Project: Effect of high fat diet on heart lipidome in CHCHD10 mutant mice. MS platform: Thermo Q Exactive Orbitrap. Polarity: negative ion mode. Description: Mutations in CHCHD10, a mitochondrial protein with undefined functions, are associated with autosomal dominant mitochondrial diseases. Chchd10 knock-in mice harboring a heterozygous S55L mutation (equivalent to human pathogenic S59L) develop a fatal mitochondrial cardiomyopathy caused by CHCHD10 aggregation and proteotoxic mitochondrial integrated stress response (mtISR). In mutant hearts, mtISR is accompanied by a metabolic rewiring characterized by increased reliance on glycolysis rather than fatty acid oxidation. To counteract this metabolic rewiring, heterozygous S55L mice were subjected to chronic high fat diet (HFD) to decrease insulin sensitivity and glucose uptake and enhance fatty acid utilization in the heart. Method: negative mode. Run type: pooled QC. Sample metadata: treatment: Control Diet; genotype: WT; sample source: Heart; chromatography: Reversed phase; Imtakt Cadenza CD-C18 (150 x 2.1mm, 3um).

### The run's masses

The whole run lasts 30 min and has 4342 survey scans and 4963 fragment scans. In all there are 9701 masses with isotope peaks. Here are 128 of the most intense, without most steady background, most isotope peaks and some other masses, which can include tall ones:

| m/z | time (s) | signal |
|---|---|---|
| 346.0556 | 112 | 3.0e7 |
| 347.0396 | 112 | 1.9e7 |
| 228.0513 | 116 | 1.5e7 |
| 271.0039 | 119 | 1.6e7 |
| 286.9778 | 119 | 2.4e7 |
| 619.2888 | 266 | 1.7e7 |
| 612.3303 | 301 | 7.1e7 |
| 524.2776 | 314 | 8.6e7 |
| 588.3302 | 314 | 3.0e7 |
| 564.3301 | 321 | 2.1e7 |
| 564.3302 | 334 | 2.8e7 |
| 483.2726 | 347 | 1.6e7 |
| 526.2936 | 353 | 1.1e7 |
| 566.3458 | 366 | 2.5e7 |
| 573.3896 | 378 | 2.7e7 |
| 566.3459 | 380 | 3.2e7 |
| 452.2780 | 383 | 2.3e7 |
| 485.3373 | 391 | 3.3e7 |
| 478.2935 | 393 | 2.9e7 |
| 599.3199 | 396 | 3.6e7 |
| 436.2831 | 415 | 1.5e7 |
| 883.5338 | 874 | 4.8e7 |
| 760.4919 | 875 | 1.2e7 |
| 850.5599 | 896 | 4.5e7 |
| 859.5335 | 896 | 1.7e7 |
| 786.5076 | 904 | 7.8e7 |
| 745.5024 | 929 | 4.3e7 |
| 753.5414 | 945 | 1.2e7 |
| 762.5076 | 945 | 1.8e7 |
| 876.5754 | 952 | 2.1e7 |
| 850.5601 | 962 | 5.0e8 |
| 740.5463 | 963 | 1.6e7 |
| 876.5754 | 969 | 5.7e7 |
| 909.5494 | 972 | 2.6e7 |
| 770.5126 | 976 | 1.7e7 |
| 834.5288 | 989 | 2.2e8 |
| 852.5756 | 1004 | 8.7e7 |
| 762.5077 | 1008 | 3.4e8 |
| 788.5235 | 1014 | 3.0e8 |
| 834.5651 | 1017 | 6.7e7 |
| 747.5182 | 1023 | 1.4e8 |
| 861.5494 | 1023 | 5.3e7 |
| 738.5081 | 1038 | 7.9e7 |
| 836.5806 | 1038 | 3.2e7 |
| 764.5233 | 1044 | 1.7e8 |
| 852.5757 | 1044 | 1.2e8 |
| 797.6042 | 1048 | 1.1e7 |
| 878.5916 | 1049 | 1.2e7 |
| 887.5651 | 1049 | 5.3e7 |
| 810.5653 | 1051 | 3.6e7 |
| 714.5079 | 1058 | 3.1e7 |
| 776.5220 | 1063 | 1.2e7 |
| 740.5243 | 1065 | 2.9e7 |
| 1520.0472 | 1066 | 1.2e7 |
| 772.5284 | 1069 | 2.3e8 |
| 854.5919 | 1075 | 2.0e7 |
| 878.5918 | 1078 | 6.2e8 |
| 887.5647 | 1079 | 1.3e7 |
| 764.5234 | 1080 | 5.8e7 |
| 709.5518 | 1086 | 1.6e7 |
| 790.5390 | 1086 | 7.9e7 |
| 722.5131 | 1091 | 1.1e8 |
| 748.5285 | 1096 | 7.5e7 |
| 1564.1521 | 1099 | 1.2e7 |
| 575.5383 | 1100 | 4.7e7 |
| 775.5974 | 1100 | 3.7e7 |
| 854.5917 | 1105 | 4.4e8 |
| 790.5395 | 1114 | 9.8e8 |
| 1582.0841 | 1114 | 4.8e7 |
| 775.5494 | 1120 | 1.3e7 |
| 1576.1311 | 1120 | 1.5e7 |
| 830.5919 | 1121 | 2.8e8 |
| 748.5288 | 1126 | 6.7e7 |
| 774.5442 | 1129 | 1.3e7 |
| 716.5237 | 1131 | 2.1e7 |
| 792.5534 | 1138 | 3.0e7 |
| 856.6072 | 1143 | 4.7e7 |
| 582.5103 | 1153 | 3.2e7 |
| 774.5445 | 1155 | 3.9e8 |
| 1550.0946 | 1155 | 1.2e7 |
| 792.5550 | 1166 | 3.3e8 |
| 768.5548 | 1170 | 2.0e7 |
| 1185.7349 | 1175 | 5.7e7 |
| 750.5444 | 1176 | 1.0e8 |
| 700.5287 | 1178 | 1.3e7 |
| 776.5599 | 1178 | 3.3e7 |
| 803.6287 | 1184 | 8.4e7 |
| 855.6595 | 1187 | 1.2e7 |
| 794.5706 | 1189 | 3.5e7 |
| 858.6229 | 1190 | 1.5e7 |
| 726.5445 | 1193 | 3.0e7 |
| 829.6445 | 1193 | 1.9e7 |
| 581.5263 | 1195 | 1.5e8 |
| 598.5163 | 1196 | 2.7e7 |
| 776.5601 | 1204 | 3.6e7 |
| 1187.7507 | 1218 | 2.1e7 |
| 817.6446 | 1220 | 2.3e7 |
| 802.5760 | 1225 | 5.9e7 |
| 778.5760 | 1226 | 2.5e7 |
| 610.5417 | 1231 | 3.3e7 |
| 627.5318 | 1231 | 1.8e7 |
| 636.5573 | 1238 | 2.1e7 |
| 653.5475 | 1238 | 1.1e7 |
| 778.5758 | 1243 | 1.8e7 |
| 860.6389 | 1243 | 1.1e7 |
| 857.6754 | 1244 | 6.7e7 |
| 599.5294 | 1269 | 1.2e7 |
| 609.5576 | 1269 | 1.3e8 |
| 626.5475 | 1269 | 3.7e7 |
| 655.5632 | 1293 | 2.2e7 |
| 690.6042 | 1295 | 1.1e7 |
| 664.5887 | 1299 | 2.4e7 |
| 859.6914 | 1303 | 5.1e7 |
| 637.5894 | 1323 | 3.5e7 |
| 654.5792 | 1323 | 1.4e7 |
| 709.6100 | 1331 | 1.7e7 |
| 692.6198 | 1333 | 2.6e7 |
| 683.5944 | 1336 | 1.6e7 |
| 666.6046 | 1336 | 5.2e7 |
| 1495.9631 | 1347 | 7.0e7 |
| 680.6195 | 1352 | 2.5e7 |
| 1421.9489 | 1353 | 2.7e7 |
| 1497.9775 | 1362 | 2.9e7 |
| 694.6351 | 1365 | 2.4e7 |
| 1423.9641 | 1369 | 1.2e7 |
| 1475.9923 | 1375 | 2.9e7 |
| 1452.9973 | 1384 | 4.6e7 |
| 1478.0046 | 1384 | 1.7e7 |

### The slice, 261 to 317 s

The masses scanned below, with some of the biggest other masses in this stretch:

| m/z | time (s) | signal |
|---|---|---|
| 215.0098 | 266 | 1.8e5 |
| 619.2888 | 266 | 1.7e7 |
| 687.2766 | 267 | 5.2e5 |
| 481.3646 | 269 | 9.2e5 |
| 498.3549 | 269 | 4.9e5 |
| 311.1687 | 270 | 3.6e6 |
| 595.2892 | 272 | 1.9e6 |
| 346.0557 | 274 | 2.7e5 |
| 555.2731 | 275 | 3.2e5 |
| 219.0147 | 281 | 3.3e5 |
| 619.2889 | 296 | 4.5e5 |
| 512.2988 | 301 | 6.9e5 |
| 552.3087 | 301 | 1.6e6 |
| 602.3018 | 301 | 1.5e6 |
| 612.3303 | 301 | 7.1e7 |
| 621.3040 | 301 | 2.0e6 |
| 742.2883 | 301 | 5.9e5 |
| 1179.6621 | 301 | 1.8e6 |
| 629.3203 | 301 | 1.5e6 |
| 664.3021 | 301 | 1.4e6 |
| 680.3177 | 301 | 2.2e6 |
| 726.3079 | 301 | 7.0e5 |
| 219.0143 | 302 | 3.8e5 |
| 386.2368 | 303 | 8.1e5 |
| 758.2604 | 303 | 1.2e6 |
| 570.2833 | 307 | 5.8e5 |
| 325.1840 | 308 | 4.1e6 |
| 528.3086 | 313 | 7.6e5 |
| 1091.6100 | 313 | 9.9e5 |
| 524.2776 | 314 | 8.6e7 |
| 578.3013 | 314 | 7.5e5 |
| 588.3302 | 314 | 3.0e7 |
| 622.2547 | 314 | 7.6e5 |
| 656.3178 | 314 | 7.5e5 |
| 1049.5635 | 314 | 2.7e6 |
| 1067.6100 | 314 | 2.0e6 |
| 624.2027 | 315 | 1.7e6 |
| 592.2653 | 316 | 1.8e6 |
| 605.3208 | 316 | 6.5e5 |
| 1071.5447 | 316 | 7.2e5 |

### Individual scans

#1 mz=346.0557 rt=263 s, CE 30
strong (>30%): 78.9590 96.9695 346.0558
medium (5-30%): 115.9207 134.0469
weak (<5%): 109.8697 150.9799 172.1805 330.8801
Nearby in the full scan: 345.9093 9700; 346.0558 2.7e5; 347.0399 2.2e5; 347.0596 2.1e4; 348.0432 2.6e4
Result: [M-H]- of C10H14N5O7P, probably adenosine 5'-monophosphate, Nc1ncnc2c1ncn2C1OC(COP(=O)(O)O)C(O)C1O.
Chance of each structure for C10H14N5O7P [M-H]-:
  0.85 adenosine 5'-monophosphate, Nc1ncnc2c1ncn2C1OC(COP(=O)(O)O)C(O)C1O
  0.15 none of these
Peak formulas, by exact mass:
  346.0558 C10H13N5O7P- precursor
  150.9799 C3H4O5P-
  134.0469 C5H4N5- deprotonated adenine
  96.9695 H2O4P- dihydrogen phosphate
  78.9590 O3P- metaphosphate

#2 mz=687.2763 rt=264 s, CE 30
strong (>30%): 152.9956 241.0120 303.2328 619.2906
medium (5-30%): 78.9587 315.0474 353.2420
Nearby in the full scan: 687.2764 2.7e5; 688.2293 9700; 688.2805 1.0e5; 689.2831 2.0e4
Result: Probably LPI 20:4, C29H49O12P, as [M-H+HCOONa]-. Another ion of the same compound would help confirm this.
Peak formulas, by exact mass:
  619.2906 C29H48O12P- (CHNaO2 lost)
  303.2328 C20H31O2-
  78.9587 O3P-

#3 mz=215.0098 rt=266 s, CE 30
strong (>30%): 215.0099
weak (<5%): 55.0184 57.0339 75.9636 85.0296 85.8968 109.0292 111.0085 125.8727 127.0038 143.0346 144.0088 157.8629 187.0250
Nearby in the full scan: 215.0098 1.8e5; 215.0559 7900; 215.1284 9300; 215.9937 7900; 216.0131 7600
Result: Ion formula probably C10H3N2O4-. This scan alone may not settle the call.

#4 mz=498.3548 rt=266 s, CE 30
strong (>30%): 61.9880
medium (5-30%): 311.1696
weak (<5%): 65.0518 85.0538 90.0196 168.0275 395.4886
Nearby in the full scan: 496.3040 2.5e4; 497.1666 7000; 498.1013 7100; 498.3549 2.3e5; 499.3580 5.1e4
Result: Ranked ion formulas (unconfirmed): C26H48N3O6-, score 0.34. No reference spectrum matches.

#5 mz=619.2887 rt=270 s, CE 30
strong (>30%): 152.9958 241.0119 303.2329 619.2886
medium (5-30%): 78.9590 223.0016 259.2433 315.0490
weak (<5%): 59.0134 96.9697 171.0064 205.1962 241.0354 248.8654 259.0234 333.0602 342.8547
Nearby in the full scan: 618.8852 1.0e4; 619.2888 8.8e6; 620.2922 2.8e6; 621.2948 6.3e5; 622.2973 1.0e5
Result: Appears at about the same time as scan 2, and the two masses fit one molecule, C29H49O12P, as [M-H+HCOONa]- there and [M-H]- here. LPI 20:4, C29H49O12P, [M-H]-; lysophosphatidylinositol by its class-specific fragments.
Peak formulas, by exact mass:
  619.2886 C29H48O12P- precursor
  315.0490 C9H16O10P-
  303.2329 C20H31O2-
  259.2433 C19H31-
  241.0119 C6H10O8P-
  223.0016 C6H8O7P-
  152.9958 C3H6O5P-
  96.9697 H2O4P-
  78.9590 O3P-

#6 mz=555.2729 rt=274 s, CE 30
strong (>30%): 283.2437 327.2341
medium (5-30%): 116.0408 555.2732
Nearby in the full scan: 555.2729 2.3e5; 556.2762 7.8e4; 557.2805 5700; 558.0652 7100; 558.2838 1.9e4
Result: Ion formula probably C28H44O9P-.

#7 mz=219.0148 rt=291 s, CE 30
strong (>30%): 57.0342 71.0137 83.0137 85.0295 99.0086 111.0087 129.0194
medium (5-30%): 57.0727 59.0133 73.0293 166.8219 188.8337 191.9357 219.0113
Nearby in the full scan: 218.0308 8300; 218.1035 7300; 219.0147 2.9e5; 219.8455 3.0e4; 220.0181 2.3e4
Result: Ion formula C7H7O8-; adduct and structure open.
Peak formulas, by exact mass:
  129.0194 C5H5O4- (C2H2O4 lost)
  111.0087 C5H3O3-
  99.0086 C4H3O3-
  85.0295 C4H5O2-
  83.0137 C4H3O2-
  73.0293 C3H5O2-
  71.0137 C3H3O2-
  59.0133 C2H3O2-
  57.0342 C3H5O-

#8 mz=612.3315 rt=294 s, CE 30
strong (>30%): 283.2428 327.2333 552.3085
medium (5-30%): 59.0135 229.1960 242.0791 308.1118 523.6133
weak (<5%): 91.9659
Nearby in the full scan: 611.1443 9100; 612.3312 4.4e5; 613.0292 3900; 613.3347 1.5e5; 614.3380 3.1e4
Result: LPC 22:6, C30H50NO7P, [M+HCOO]-; lysophosphatidylcholine by its class-specific fragments. The chain is known only by its carbons and double bonds.
Peak formulas, by exact mass:
  552.3085 C29H47NO7P- (C2H4O2 lost)
  327.2333 C22H31O2-
  308.1118 C8H23NO9P-
  283.2428 C21H31-
  242.0791 C7H17NO6P-
  229.1960 C17H25-
  59.0135 C2H3O2-

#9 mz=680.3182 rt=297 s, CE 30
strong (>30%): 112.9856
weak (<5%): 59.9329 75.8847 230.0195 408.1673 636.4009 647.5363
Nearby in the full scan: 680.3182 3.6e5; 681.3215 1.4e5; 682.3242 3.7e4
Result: Appears at about the same time as scan 8, and the two masses fit one molecule, C30H50NO7P, as [M+HCOO]- there and [M+HCOO+HCOONa]- here. So this ion is probably C32H52NNaO11P-.
Peak formulas, by exact mass:
  112.9856 C2H2NaO4-

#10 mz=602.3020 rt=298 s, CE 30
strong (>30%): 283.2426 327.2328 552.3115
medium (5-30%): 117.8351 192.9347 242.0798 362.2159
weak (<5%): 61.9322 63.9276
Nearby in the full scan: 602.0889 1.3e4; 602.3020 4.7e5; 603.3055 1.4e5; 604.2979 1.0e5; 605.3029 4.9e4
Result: Elutes with scan 8, and together they fit one molecule, C30H50NO7P, as [M+HCOO]- there and [M+Cl]- here. A weak lead: LPC 22:6, C30H50NO7P, [M+Cl]-.
Peak formulas, by exact mass:
  327.2328 C22H31O2-
  283.2426 C21H31-

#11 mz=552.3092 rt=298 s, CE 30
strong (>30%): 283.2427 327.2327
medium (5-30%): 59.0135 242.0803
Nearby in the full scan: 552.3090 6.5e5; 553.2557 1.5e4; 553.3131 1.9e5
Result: Appears at about the same time as scan 8, whose fragments include this mass, so it may be a piece broken off in the ion source. Going by this scan only: A weak lead: PE O-24:6, C29H48NO7P, [M-H]-.
Peak formulas, by exact mass:
  327.2327 C22H31O2-
  283.2427 C21H31-
  242.0803 C7H17NO6P-
  59.0135 C2H3O2-

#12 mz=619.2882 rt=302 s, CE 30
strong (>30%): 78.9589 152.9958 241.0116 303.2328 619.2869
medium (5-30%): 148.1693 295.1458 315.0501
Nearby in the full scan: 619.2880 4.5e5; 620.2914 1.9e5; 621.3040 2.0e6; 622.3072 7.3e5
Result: LPI 20:4, C29H49O12P, [M-H]-; lysophosphatidylinositol by its class-specific fragments.
Peak formulas, by exact mass:
  619.2869 C29H48O12P- precursor
  315.0501 C16H11O7-
  303.2328 C20H31O2-
  241.0116 C6H10O8P-
  152.9958 C3H6O5P-
  78.9589 O3P-

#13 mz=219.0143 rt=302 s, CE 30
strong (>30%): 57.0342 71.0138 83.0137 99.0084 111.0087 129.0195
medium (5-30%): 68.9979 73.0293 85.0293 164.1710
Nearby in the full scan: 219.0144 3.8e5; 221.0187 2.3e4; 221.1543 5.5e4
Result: Ion formula C7H7O8-; adduct and structure open.
Peak formulas, by exact mass:
  129.0195 C5H5O4- (C2H2O4 lost)
  111.0087 C5H3O3-
  99.0084 C4H3O3-
  85.0293 C4H5O2-
  83.0137 C4H3O2-
  73.0293 C3H5O2-
  71.0138 C3H3O2-
  68.9979 C3HO2-
  57.0342 C3H5O-

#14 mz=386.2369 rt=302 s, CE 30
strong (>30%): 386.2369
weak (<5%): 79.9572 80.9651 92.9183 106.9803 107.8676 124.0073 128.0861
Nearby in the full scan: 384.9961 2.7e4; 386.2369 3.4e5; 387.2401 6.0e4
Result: A weak lead: FA 18:2 amide of taurine, C20H37NO4S, [M-H]-.
Peak formulas, by exact mass:
  386.2369 C20H36NO4S- precursor
  124.0073 C2H6NO3S-
  106.9803 C2H3O3S-
  80.9651 HO3S-

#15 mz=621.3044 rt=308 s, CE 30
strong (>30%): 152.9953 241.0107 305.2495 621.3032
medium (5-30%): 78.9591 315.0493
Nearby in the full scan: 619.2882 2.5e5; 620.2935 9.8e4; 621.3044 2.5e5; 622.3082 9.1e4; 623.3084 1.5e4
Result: Level 3: LPI 20:3 | C29H51O12P | [M-H]-. Double-bond position and branching are not determined.
Peak formulas, by exact mass:
  621.3032 C29H50O12P- precursor
  315.0493 C9H16O10P-
  305.2495 C20H33O2-
  152.9953 C3H6O5P-
  78.9591 O3P-

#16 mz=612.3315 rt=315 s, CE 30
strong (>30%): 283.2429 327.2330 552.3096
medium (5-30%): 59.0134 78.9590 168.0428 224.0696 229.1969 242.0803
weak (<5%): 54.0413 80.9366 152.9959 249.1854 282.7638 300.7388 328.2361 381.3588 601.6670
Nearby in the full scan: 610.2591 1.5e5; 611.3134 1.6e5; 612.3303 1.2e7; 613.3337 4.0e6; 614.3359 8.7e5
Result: Fragments are those of a lysophosphatidylcholine. Mass fits LPC 22:6, C30H50NO7P, as [M+HCOO]-.
Peak formulas, by exact mass:
  552.3096 C29H47NO7P- (C2H4O2 lost)
  327.2330 C22H31O2-
  283.2429 C21H31-
  242.0803 C7H17NO6P-
  229.1969 C17H25-
  224.0696 C7H15NO5P-
  168.0428 C4H11NO4P-
  78.9590 O3P-
  59.0134 C2H3O2-

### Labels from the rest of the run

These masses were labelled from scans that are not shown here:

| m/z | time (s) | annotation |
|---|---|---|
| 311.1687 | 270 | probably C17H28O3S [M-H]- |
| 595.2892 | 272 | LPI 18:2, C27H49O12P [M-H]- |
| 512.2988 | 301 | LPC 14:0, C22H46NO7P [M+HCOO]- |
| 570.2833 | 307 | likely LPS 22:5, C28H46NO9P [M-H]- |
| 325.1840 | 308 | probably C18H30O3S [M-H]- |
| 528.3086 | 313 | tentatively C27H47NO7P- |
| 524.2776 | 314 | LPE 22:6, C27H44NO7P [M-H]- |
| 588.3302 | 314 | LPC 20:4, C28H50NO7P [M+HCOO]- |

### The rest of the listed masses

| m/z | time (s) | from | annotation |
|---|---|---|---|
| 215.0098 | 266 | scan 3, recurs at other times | tentatively C10H3N2O4- (perhaps background, or a peak's tail) |
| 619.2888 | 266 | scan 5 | LPI 20:4, C29H49O12P [M-H]- |
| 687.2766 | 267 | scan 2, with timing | probably [M-H+HCOONa]- of the molecule that gives 619.2888 (LPI 20:4) |
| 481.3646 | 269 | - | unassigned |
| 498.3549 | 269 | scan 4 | unassigned |
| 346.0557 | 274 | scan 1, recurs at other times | likely adenosine 5'-monophosphate, C10H14N5O7P [M-H]- (perhaps background, or a peak's tail) |
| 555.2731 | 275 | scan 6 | tentatively C28H44O9P- |
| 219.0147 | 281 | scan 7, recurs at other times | C7H7O8- (perhaps background, or a peak's tail) |
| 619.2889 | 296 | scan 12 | LPI 20:4, C29H49O12P [M-H]- |
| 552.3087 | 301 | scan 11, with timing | tentatively PE O-24:6, C29H48NO7P [M-H]-, though it may just be an in-source fragment of the molecule that gives 612.3303 (LPC 22:6) |
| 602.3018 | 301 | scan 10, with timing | probably [M+Cl]- of the molecule that gives 612.3303 (LPC 22:6) |
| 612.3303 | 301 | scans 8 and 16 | LPC 22:6, C30H50NO7P [M+HCOO]- |
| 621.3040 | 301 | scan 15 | LPI 20:3, C29H51O12P [M-H]- |
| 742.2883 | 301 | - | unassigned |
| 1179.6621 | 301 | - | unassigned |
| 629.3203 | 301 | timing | probably [M+NO3]- of the molecule that gives 612.3303 (LPC 22:6) |
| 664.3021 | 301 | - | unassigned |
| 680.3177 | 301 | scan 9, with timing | probably [M+HCOO+HCOONa]- of the molecule that gives 612.3303 (LPC 22:6) |
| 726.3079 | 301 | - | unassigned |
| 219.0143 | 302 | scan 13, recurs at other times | C7H7O8- (perhaps background, or a peak's tail) |
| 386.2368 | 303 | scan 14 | tentatively FA 18:2 amide of taurine, C20H37NO4S [M-H]- |
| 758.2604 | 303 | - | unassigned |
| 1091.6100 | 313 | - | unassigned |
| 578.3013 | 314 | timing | probably [M+Cl]- of the molecule that gives 588.3302 (LPC 20:4) |
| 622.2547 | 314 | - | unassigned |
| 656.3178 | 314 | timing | probably [M+HCOO+HCOONa]- of the molecule that gives 588.3302 (LPC 20:4) |
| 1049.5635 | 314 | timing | probably [2M-H]- of the molecule that gives 524.2776 (LPE 22:6) |
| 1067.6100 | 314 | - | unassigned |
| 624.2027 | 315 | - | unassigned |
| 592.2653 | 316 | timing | probably [M-H+HCOONa]- of the molecule that gives 524.2776 (LPE 22:6) |
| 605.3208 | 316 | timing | probably [M+NO3]- of the molecule that gives 588.3302 (LPC 20:4) |
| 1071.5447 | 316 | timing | probably [2M+Na-2H]- of the molecule that gives 524.2776 (LPE 22:6) |

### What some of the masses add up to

- At 266 s, 2 masses probably come from one molecule, LPI 20:4 (C29H49O12P): 619.2888 [M-H]- and 687.2766 [M-H+HCOONa]-.
- At 301 s, 4 masses probably come from one molecule, LPC 22:6 (C30H50NO7P): 612.3303 [M+HCOO]-, 602.3018 [M+Cl]-, 629.3203 [M+NO3]- and 680.3177 [M+HCOO+HCOONa]-.
- At 314 s, 4 masses probably come from one molecule, LPE 22:6 (C27H44NO7P): 524.2776 [M-H]-, 592.2653 [M-H+HCOONa]-, 1049.5635 [2M-H]- and 1071.5447 [2M+Na-2H]-.
- At 314 s, 4 masses probably come from one molecule, LPC 20:4 (C28H50NO7P): 588.3302 [M+HCOO]-, 578.3013 [M+Cl]-, 605.3208 [M+NO3]- and 656.3178 [M+HCOO+HCOONa]-.